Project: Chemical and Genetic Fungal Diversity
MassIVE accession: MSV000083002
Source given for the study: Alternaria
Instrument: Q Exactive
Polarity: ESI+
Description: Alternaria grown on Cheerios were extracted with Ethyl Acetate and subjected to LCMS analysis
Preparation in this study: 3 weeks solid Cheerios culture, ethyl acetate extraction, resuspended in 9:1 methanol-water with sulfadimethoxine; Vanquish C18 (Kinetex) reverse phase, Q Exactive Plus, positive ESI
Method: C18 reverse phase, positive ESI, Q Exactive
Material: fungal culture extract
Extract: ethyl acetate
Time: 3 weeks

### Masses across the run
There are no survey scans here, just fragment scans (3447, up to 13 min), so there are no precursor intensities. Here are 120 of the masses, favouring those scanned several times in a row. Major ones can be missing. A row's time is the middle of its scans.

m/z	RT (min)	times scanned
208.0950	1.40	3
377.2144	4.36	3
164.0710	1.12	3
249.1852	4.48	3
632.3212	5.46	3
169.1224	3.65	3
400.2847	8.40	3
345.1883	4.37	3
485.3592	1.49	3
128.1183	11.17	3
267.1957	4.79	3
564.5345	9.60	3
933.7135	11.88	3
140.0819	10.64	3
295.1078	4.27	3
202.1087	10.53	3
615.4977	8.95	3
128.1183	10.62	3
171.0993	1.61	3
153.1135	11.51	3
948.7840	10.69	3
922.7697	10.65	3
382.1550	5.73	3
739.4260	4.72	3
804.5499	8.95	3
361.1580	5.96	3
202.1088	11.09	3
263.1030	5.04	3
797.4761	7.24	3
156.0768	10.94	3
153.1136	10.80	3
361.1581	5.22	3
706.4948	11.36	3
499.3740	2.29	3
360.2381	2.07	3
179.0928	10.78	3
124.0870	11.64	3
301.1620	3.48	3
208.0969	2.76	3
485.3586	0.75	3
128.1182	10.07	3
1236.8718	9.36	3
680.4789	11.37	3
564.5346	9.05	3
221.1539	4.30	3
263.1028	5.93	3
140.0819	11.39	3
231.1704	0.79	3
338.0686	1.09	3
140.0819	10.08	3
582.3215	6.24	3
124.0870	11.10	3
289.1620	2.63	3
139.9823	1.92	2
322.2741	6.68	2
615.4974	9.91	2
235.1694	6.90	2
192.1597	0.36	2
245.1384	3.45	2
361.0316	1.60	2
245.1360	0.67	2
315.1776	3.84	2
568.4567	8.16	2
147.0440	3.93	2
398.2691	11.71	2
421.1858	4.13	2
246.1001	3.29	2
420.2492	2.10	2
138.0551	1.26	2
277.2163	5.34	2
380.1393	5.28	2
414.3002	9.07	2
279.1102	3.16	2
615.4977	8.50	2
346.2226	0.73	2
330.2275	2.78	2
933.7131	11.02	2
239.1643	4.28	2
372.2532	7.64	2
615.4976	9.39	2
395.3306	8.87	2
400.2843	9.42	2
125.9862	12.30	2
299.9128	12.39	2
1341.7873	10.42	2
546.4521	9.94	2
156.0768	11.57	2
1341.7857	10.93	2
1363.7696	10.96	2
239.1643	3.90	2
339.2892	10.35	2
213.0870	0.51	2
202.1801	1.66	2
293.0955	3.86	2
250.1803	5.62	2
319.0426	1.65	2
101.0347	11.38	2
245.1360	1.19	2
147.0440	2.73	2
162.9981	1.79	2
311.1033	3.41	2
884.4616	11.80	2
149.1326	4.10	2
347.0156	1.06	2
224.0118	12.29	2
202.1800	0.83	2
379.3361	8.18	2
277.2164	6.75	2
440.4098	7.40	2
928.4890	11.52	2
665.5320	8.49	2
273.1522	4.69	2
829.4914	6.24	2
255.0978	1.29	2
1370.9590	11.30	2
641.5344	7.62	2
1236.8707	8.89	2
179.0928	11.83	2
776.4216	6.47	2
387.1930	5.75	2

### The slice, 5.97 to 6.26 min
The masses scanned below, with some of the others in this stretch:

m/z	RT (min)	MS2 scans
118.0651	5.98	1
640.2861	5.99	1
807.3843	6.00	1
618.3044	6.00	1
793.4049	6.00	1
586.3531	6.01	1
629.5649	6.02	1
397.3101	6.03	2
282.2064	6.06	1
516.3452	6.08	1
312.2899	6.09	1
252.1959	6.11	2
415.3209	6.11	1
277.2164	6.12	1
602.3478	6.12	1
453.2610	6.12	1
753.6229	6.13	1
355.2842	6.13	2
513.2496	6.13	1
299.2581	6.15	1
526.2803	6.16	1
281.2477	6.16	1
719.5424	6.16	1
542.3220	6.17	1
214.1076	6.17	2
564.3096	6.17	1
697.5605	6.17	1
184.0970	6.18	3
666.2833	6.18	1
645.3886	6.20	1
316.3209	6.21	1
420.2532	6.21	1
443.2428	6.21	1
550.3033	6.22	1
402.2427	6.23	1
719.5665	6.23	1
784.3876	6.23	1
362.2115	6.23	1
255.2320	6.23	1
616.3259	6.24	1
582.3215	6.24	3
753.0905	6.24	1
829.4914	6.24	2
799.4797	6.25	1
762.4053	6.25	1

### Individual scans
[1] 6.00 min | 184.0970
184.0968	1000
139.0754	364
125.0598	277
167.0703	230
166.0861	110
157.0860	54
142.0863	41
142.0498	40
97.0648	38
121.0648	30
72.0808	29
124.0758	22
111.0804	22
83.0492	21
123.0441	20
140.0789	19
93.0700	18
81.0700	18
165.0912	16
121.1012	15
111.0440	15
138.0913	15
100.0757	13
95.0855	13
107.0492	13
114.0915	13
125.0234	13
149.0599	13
Ion C9H14NO3+, likely [M+H]+ of C9H13NO3; structure open. (p = 0.92).
Possible structures for C9H13NO3 [M+H]+ (probability): 3-Aipta, CC(=O)C1=C(O)C(C(C)C)NC1=O 15% | none of these 85%
Fragment ions: m/z 72.0808 C4H10N+ | m/z 81.0700 C6H9+ | m/z 83.0492 C5H7O+ | m/z 93.0700 C7H9+ loss of C2H5NO3 | m/z 97.0648 C6H9O+ loss of C3H5NO2 | m/z 111.0440 C6H7O2+ loss of C3H7NO | m/z 111.0804 C7H11O+ loss of C2H3NO2 | m/z 121.0648 C8H9O+ loss of CH5NO2 | m/z 123.0441 C7H7O2+ loss of C2H7NO | m/z 124.0758 C7H10NO+ loss of C2H4O2 | m/z 125.0598 C7H9O2+ loss of C2H5NO | m/z 138.0913 C8H12NO+ loss of CH2O2 | m/z 139.0754 C8H11O2+ loss of CH3NO | m/z 142.0498 C6H8NO3+ loss of C3H6 | m/z 142.0863 C7H12NO2+ loss of C2H2O | m/z 157.0860 C8H13O3+ loss of HCN | m/z 166.0861 C9H12NO2+ loss of H2O | m/z 167.0703 C9H11O3+ loss of NH3 | m/z 184.0968 precursor

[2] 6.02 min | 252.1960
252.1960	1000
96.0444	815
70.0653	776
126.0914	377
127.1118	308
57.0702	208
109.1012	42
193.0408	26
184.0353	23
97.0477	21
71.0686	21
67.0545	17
Ion formula C15H26NO2+; adduct and structure open. (p = 1.00).
Fragment ions: m/z 57.0702 C4H9+ | m/z 70.0653 C4H8N+ | m/z 96.0444 C5H6NO+ | m/z 109.1012 C8H13+ | m/z 126.0914 C7H12NO+ | m/z 127.1118 C8H15O+ | m/z 252.1960 precursor

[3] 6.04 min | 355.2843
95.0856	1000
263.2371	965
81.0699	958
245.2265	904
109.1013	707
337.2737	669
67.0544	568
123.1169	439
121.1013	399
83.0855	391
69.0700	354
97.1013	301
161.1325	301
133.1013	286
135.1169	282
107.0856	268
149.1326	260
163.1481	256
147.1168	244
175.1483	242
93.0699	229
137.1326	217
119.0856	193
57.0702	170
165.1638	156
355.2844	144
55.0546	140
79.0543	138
Ion formula C21H39O4+; adduct and structure open. (p = 1.00).
Fragment ions: m/z 55.0546 C4H7+ | m/z 57.0702 C4H9+ | m/z 67.0544 C5H7+ | m/z 69.0700 C5H9+ | m/z 79.0543 C6H7+ | m/z 81.0699 C6H9+ | m/z 83.0855 C6H11+ | m/z 93.0699 C7H9+ | m/z 95.0856 C7H11+ | m/z 97.1013 C7H13+ | m/z 107.0856 C8H11+ | m/z 109.1013 C8H13+ | m/z 119.0856 C9H11+ | m/z 121.1013 C9H13+ | m/z 123.1169 C9H15+ | m/z 133.1013 C10H13+ | m/z 135.1169 C10H15+ | m/z 137.1326 C10H17+ | m/z 147.1168 C11H15+ | m/z 149.1326 C11H17+ | m/z 161.1325 C12H17+ | m/z 163.1481 C12H19+ | m/z 165.1638 C12H21+ | m/z 175.1483 C13H19+ | m/z 245.2265 C18H29+ | m/z 263.2371 C18H31O+ loss of C3H8O3 | m/z 337.2737 C21H37O3+ loss of H2O | m/z 355.2844 precursor

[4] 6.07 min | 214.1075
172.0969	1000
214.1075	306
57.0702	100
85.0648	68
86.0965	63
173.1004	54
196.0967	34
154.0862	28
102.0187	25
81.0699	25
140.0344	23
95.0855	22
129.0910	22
Ion formula C10H16NO4+; adduct and structure open. (p = 1.00).
Fragment ions: m/z 57.0702 C4H9+ | m/z 85.0648 C5H9O+ | m/z 86.0965 C5H12N+ | m/z 172.0969 C8H14NO3+ loss of C2H2O | m/z 214.1075 precursor

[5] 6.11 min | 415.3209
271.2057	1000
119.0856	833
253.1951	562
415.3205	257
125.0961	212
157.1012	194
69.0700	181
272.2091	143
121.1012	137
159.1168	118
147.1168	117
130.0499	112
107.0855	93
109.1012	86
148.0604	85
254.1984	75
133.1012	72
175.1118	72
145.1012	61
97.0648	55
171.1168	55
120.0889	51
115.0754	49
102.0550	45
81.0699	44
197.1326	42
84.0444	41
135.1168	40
Level 3: C27H42O3 | [M+H]+ | diosgenin or isomer | CC1CCC2(OC1)OC1CC3C4CC=C5CC(O)CCC5(C)C4CCC3(C)C1C2C.
Fragment ions: m/z 107.0855 C8H11+ | m/z 109.1012 C8H13+ | m/z 115.0754 C6H11O2+ | m/z 119.0856 C9H11+ | m/z 121.1012 C9H13+ | m/z 125.0961 C8H13O+ | m/z 133.1012 C10H13+ | m/z 135.1168 C10H15+ | m/z 145.1012 C11H13+ | m/z 147.1168 C11H15+ | m/z 157.1012 C12H13+ | m/z 159.1168 C12H15+ | m/z 171.1168 C13H15+ | m/z 175.1118 C12H15O+ | m/z 197.1326 C15H17+ | m/z 253.1951 C19H25+ | m/z 271.2057 C19H27O+ | m/z 415.3205 precursor

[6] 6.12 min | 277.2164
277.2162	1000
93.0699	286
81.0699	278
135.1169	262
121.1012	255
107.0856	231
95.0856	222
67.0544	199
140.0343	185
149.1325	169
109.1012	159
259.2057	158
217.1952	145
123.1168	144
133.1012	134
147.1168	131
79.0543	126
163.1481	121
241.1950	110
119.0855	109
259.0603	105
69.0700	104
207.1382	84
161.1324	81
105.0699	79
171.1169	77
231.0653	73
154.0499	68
Ion formula C18H29O2+; adduct and structure open. May be an in-source fragment. (p = 1.00).
Fragment ions: m/z 67.0544 C5H7+ | m/z 69.0700 C5H9+ | m/z 79.0543 C6H7+ | m/z 81.0699 C6H9+ | m/z 93.0699 C7H9+ | m/z 95.0856 C7H11+ | m/z 105.0699 C8H9+ | m/z 107.0856 C8H11+ | m/z 109.1012 C8H13+ | m/z 119.0855 C9H11+ | m/z 121.1012 C9H13+ | m/z 123.1168 C9H15+ | m/z 133.1012 C10H13+ | m/z 135.1169 C10H15+ | m/z 147.1168 C11H15+ | m/z 149.1325 C11H17+ | m/z 161.1324 C12H17+ | m/z 163.1481 C12H19+ | m/z 207.1382 C13H19O2+ loss of C5H10 | m/z 217.1952 C16H25+ loss of C2H4O2 | m/z 241.1950 C18H25+ loss of 2 H2O | m/z 259.2057 C18H27O+ loss of H2O | m/z 277.2162 precursor

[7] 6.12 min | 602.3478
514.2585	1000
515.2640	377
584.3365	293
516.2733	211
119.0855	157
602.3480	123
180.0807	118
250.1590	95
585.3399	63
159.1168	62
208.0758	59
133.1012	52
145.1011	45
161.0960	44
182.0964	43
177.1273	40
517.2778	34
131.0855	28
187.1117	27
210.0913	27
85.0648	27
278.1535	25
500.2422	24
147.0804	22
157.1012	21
Tentative composition C37H48NO6+. (p = 0.62).
Possible structures (probability): Janthitrem A, C=C(C)C1OC2CCC3(C)C4(C)c5[nH]c6cc7c(cc6c5CC4CCC3(O)C23OC3C1O)C(O)C1C7=CC(C)(C)OC1(C)C as [M+H]+ 14% | C=C(C)C1OC2CCC3(C)C4(C)c5[nH]c6ccc7c(c6c5CC4CCC3(O)C23OC3C1O)CC1C(C7=O)C(C)(C)OC1(C)C as [M+H]+ 8% | C=C(C)C1OC2CCC3(C)C4(C)C(CCC3(O)C23OC3C1O)C1OC(C)(C)C2CC3C(C)C(=O)c5ccc6c(c5C32)C1C4N6 as [M+H]+ 7% | CC(C)(O)C1OC2CCC3(C)C4(C)c5[nH]c6ccc7c(c6c5CC4CCC3(O)C23OC3C1O)CC1C(C7=O)C(C)(C)OC1(C)C as [M+H-H2O]+ 6% | CC(C)(O)C1OC2CCC3(C)C(O)(CCC4Cc5c([nH]c6ccc7c(c56)CC5C(C7=O)C(C)(C)OC5(C)C)C43C)C2=CC1=O as [M+H]+ 6% | none of these 59%
Fragment ions: m/z 119.0855 C9H11+ | m/z 133.1012 C10H13+ | m/z 145.1011 C11H13+ | m/z 159.1168 C12H15+ | m/z 161.0960 C11H13O+ | m/z 177.1273 C12H17O+ | m/z 180.0807 C13H10N+ | m/z 182.0964 C13H12N+ | m/z 208.0758 C14H10NO+ | m/z 250.1590 C18H20N+ | m/z 514.2585 C32H36NO5+ loss of C5H12O | m/z 516.2733 C32H38NO5+ loss of C5H10O | m/z 584.3365 C37H46NO5+ loss of H2O | m/z 602.3480 precursor

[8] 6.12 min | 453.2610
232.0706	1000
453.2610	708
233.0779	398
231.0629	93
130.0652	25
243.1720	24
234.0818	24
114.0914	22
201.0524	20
Ion C26H38NaO5+, likely [M+Na]+ of C26H38O5; structure open. (p = 0.96).
Possible structures for C26H38O5 [M+Na]+ (probability): COC(=O)C1=C(C)C(C)(CC=C(C)CCC=C(C)CCC2OC2(C)C)C(=O)C(C)=C1O 21% | C=C1CCC(O)C(C)(C)C1CCC(C)=CCC1(C)C(=O)C(C)=C(O)C(C(=O)OC)=C1C 5% | COc1cc(C=CCO)cc(OC)c1OCC=C(C)CCC=C(C)CCC1OC1(C)C (in silico) 3% | none of these 71%
Fragment ions: m/z 231.0629 C11H12NaO4+ | m/z 232.0706 C11H13NaO4+• | m/z 233.0779 C11H14NaO4+ | m/z 453.2610 precursor

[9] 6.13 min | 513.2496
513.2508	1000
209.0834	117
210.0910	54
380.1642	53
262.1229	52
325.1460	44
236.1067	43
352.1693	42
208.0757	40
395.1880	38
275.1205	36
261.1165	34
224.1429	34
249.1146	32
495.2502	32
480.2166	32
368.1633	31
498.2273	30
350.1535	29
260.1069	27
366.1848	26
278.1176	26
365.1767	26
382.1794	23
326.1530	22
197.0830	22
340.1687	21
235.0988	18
Formula candidates: C30H33N4O4+ 0.16.

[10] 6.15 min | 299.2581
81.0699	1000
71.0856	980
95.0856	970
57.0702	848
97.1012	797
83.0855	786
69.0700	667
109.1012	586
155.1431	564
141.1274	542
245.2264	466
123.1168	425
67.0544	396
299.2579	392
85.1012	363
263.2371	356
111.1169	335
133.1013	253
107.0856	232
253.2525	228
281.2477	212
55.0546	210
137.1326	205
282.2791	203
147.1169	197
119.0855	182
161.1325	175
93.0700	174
Ion C18H35O3+, likely [M+H]+ of C18H34O3; structure open. (p = 0.84). Likely class: Fatty Acyls.
Possible structures for C18H34O3 [M+H]+ (probability): 9-Oxooctadecanoic acid, CCCCCCCCCC(=O)CCCCCCCC(=O)O 46% | 10-Oxooctadecanoic acid, CCCCCCCCC(=O)CCCCCCCCC(=O)O 5% | FA 18:1+1O, CCCCCCCCC1OC1CCCCCCCC(=O)O 4% | none of these 45%
Fragment ions: m/z 55.0546 C4H7+ | m/z 57.0702 C4H9+ | m/z 67.0544 C5H7+ | m/z 69.0700 C5H9+ | m/z 71.0856 C5H11+ | m/z 81.0699 C6H9+ | m/z 83.0855 C6H11+ | m/z 85.1012 C6H13+ | m/z 93.0700 C7H9+ | m/z 95.0856 C7H11+ | m/z 97.1012 C7H13+ | m/z 107.0856 C8H11+ | m/z 109.1012 C8H13+ | m/z 111.1169 C8H15+ | m/z 119.0855 C9H11+ | m/z 123.1168 C9H15+ | m/z 133.1013 C10H13+ | m/z 137.1326 C10H17+ | m/z 141.1274 C9H17O+ | m/z 147.1169 C11H15+ | m/z 155.1431 C10H19O+ | m/z 161.1325 C12H17+ | m/z 245.2264 C18H29+ loss of 3 H2O | m/z 253.2525 C17H33O+ loss of CH2O2 | m/z 263.2371 C18H31O+ loss of 2 H2O | m/z 281.2477 C18H33O2+ loss of H2O | m/z 299.2579 precursor

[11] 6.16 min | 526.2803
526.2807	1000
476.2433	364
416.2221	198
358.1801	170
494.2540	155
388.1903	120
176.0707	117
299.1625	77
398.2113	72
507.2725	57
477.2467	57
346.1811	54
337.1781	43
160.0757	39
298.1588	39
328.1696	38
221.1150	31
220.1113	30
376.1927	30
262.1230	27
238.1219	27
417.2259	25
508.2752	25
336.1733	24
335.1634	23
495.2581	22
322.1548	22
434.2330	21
Tentative composition C30H40NO7+. Another ion of the same compound would help confirm this. (p = 0.53).
Fragment ions: m/z 160.0757 C10H10NO+ | m/z 176.0707 C10H10NO2+ | m/z 220.1113 C16H14N+ | m/z 238.1219 C16H16NO+ | m/z 262.1230 C18H16NO+ | m/z 335.1634 C22H23O3+ | m/z 346.1811 C23H24NO2+ | m/z 398.2113 C27H28NO2+ | m/z 416.2221 C27H30NO3+ | m/z 434.2330 C27H32NO4+ loss of C3H8O3 | m/z 476.2433 C29H34NO5+ | m/z 494.2540 C29H36NO6+ loss of CH4O | m/z 526.2807 precursor

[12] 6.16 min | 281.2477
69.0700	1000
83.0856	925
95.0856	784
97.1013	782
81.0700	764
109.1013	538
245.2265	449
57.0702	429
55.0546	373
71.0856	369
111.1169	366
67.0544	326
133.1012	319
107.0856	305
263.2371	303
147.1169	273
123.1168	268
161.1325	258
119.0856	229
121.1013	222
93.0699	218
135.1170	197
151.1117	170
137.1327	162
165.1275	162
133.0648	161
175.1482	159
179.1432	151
FA 18:2, C18H32O2, [M+H]+ (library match). The chain is known only by its carbons and double bonds.
Fragment ions: m/z 57.0702 C4H9+ | m/z 67.0544 C5H7+ | m/z 69.0700 C5H9+ | m/z 71.0856 C5H11+ | m/z 81.0700 C6H9+ | m/z 83.0856 C6H11+ | m/z 93.0699 C7H9+ | m/z 95.0856 C7H11+ | m/z 97.1013 C7H13+ | m/z 107.0856 C8H11+ | m/z 109.1013 C8H13+ | m/z 111.1169 C8H15+ | m/z 119.0856 C9H11+ | m/z 121.1013 C9H13+ | m/z 123.1168 C9H15+ | m/z 133.1012 C10H13+ | m/z 135.1170 C10H15+ | m/z 137.1327 C10H17+ | m/z 147.1169 C11H15+ | m/z 151.1117 C10H15O+ | m/z 165.1275 C11H17O+ | m/z 179.1432 C12H19O+ | m/z 245.2265 C18H29+ loss of 2 H2O | m/z 263.2371 C18H31O+ loss of H2O

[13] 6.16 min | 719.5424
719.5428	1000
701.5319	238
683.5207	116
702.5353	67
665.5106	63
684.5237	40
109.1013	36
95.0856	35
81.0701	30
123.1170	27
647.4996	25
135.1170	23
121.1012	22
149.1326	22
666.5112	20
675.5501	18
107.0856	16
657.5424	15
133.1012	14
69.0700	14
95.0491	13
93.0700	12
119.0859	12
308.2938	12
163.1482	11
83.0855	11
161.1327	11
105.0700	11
Tentative composition C39H77NO8P+. What was isolated is the M+1 isotope of that ion.

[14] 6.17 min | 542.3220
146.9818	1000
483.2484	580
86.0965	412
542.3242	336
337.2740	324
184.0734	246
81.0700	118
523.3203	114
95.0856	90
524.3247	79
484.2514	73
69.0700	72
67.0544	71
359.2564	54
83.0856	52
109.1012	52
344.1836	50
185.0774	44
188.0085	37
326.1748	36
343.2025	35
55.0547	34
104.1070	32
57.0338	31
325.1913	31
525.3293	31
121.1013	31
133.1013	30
Ion C26H50NNaO7P+, likely [M+Na]+ of C26H50NO7P; structure open. (p = 0.95).
Fragment ions: m/z 67.0544 C5H7+ | m/z 69.0700 C5H9+ | m/z 81.0700 C6H9+ | m/z 83.0856 C6H11+ | m/z 86.0965 C5H12N+ | m/z 95.0856 C7H11+ | m/z 109.1012 C8H13+ | m/z 146.9818 C2H5NaO4P+ | m/z 337.2740 C21H37O3+ | m/z 344.1836 C13H31NO7P+ | m/z 359.2564 C21H36NaO3+ | m/z 483.2484 C23H41NaO7P+ loss of C3H9N | m/z 542.3242 precursor

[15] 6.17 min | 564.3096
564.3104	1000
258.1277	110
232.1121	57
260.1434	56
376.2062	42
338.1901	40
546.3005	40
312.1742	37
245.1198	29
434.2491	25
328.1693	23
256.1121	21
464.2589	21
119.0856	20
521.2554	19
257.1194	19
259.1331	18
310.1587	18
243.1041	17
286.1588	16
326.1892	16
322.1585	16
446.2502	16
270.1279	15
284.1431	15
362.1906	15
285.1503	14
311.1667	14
By mass alone: 119.0856 C9H11+. Formula candidates: C37H42NO4+ 0.41; C29H46N3O6S+ 0.31.

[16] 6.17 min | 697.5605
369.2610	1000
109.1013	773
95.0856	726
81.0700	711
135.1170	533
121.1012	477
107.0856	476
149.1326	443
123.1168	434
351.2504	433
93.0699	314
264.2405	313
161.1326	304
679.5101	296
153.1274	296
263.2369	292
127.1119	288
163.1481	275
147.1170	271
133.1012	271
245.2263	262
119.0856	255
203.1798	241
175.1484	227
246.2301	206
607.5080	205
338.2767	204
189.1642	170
By mass alone: 163.1481 C12H19+, 161.1326 C12H17+, 153.1274 C10H17O+, 149.1326 C11H17+, 147.1170 C11H15+, 135.1170 C10H15+, 133.1012 C10H13+, 127.1119 C8H15O+, 123.1168 C9H15+, 121.1012 C9H13+, 119.0856 C9H11+, 109.1013 C8H13+, 107.0856 C8H11+, 95.0856 C7H11+, 93.0699 C7H9+, 81.0700 C6H9+.

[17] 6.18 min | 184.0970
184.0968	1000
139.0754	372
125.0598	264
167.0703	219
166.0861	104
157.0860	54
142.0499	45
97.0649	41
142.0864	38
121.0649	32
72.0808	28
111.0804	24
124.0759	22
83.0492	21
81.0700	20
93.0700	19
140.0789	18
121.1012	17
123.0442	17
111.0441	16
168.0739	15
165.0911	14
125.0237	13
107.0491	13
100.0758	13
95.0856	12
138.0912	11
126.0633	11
Ion C9H14NO3+, likely [M+H]+ of C9H13NO3; structure open. (p = 0.92).
Possible structures for C9H13NO3 [M+H]+ (probability): 3-Aipta, CC(=O)C1=C(O)C(C(C)C)NC1=O 15% | none of these 85%
Fragment ions: m/z 72.0808 C4H10N+ | m/z 81.0700 C6H9+ | m/z 83.0492 C5H7O+ | m/z 93.0700 C7H9+ loss of C2H5NO3 | m/z 97.0649 C6H9O+ loss of C3H5NO2 | m/z 111.0441 C6H7O2+ loss of C3H7NO | m/z 111.0804 C7H11O+ loss of C2H3NO2 | m/z 121.0649 C8H9O+ loss of CH5NO2 | m/z 123.0442 C7H7O2+ loss of C2H7NO | m/z 124.0759 C7H10NO+ loss of C2H4O2 | m/z 125.0598 C7H9O2+ loss of C2H5NO | m/z 139.0754 C8H11O2+ loss of CH3NO | m/z 142.0499 C6H8NO3+ loss of C3H6 | m/z 142.0864 C7H12NO2+ loss of C2H2O | m/z 157.0860 C8H13O3+ loss of HCN | m/z 166.0861 C9H12NO2+ loss of H2O | m/z 167.0703 C9H11O3+ loss of NH3 | m/z 184.0968 precursor

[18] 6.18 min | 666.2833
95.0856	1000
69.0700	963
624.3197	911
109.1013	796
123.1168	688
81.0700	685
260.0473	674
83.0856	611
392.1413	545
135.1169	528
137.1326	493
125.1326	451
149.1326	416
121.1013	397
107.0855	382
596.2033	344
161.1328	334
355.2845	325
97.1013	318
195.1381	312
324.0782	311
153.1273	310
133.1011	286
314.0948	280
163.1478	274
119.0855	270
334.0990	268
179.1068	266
By mass alone: 163.1478 C12H19+, 161.1328 C12H17+, 153.1273 C10H17O+, 149.1326 C11H17+, 137.1326 C10H17+, 135.1169 C10H15+, 133.1011 C10H13+, 125.1326 C9H17+, 123.1168 C9H15+, 121.1013 C9H13+, 119.0855 C9H11+, 109.1013 C8H13+, 107.0855 C8H11+, 97.1013 C7H13+, 95.0856 C7H11+, 83.0856 C6H11+, 81.0700 C6H9+, 69.0700 C5H9+.

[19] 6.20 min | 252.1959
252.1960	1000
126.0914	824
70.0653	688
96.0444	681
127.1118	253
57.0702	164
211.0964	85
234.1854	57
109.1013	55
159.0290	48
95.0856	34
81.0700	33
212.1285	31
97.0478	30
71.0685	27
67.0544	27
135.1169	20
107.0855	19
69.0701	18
Ion formula C15H26NO2+; adduct and structure open. (p = 1.00).
Fragment ions: m/z 57.0702 C4H9+ | m/z 70.0653 C4H8N+ | m/z 95.0856 C7H11+ | m/z 96.0444 C5H6NO+ | m/z 109.1013 C8H13+ | m/z 126.0914 C7H12NO+ | m/z 127.1118 C8H15O+ | m/z 234.1854 C15H24NO+ loss of H2O | m/z 252.1960 precursor

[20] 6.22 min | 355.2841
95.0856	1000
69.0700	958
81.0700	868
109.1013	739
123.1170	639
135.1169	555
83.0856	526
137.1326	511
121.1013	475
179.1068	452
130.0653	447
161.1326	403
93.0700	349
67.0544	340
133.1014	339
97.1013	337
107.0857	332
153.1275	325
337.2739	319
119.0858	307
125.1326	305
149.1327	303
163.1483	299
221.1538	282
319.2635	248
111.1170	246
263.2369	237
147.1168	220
Ion formula C21H39O4+; adduct and structure open. (p = 1.00).
Fragment ions: m/z 67.0544 C5H7+ | m/z 69.0700 C5H9+ | m/z 81.0700 C6H9+ | m/z 83.0856 C6H11+ | m/z 93.0700 C7H9+ | m/z 95.0856 C7H11+ | m/z 97.1013 C7H13+ | m/z 107.0857 C8H11+ | m/z 109.1013 C8H13+ | m/z 111.1170 C8H15+ | m/z 119.0858 C9H11+ | m/z 121.1013 C9H13+ | m/z 123.1170 C9H15+ | m/z 125.1326 C9H17+ | m/z 133.1014 C10H13+ | m/z 135.1169 C10H15+ | m/z 137.1326 C10H17+ | m/z 147.1168 C11H15+ | m/z 149.1327 C11H17+ | m/z 153.1275 C10H17O+ | m/z 161.1326 C12H17+ | m/z 163.1483 C12H19+ | m/z 179.1068 C11H15O2+ | m/z 263.2369 C18H31O+ loss of C3H8O3 | m/z 319.2635 C21H35O2+ loss of 2 H2O | m/z 337.2739 C21H37O3+ loss of H2O

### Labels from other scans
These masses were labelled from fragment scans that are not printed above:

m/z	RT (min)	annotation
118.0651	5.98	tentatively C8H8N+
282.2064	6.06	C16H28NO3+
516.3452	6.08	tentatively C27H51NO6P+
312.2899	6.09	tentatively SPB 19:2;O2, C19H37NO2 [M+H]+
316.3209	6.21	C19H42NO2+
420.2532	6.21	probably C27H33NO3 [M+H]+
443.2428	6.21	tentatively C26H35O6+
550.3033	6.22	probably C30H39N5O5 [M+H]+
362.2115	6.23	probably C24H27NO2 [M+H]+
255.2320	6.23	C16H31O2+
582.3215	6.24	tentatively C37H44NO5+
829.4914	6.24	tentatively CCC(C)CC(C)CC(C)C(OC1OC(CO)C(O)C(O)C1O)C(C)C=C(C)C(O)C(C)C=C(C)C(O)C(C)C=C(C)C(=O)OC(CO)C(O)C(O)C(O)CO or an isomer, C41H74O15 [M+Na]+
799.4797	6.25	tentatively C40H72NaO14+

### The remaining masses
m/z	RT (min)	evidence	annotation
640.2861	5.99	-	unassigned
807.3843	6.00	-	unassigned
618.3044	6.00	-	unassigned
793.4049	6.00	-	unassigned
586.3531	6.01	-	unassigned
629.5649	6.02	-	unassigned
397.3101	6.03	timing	probably [M+H-H2O]+ of the molecule that gives 415.3209 (tentatively diosgenin or an isomer)
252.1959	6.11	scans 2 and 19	C15H26NO2+
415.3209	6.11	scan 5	tentatively diosgenin or an isomer, C27H42O3 [M+H]+
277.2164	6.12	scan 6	C18H29O2+
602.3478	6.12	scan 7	tentatively C37H48NO6+
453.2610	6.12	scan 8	probably C26H38O5 [M+Na]+
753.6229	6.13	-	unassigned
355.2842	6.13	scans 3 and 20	C21H39O4+
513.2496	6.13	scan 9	unassigned
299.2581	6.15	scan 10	probably C18H34O3 [M+H]+
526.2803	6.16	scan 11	tentatively C30H40NO7+
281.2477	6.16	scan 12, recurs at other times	putatively FA 18:2, C18H32O2 [M+H]+ (perhaps background, or a peak's tail)
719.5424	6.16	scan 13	perhaps an isotope peak of C39H77NO8P+
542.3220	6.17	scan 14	probably C26H50NO7P [M+Na]+
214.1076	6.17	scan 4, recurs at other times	C10H16NO4+ (perhaps background, or a peak's tail)
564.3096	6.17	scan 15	unassigned
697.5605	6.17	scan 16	unassigned
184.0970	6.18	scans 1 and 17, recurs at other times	probably C9H13NO3 [M+H]+ (perhaps background, or a peak's tail)
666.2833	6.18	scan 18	unassigned
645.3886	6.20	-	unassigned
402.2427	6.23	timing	probably [M+H-H2O]+ of the molecule that gives 420.2532 (C27H33NO3)
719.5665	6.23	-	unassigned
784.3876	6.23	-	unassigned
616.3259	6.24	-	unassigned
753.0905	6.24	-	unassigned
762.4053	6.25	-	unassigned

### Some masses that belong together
- At 6.11 min, 2 masses probably come from one molecule, tentatively diosgenin or an isomer (C27H42O3): 415.3209 [M+H]+ and 397.3101 [M+H-H2O]+.
- At 6.21 min, 2 masses probably come from one molecule, C27H33NO3: 420.2532 [M+H]+ and 402.2427 [M+H-H2O]+.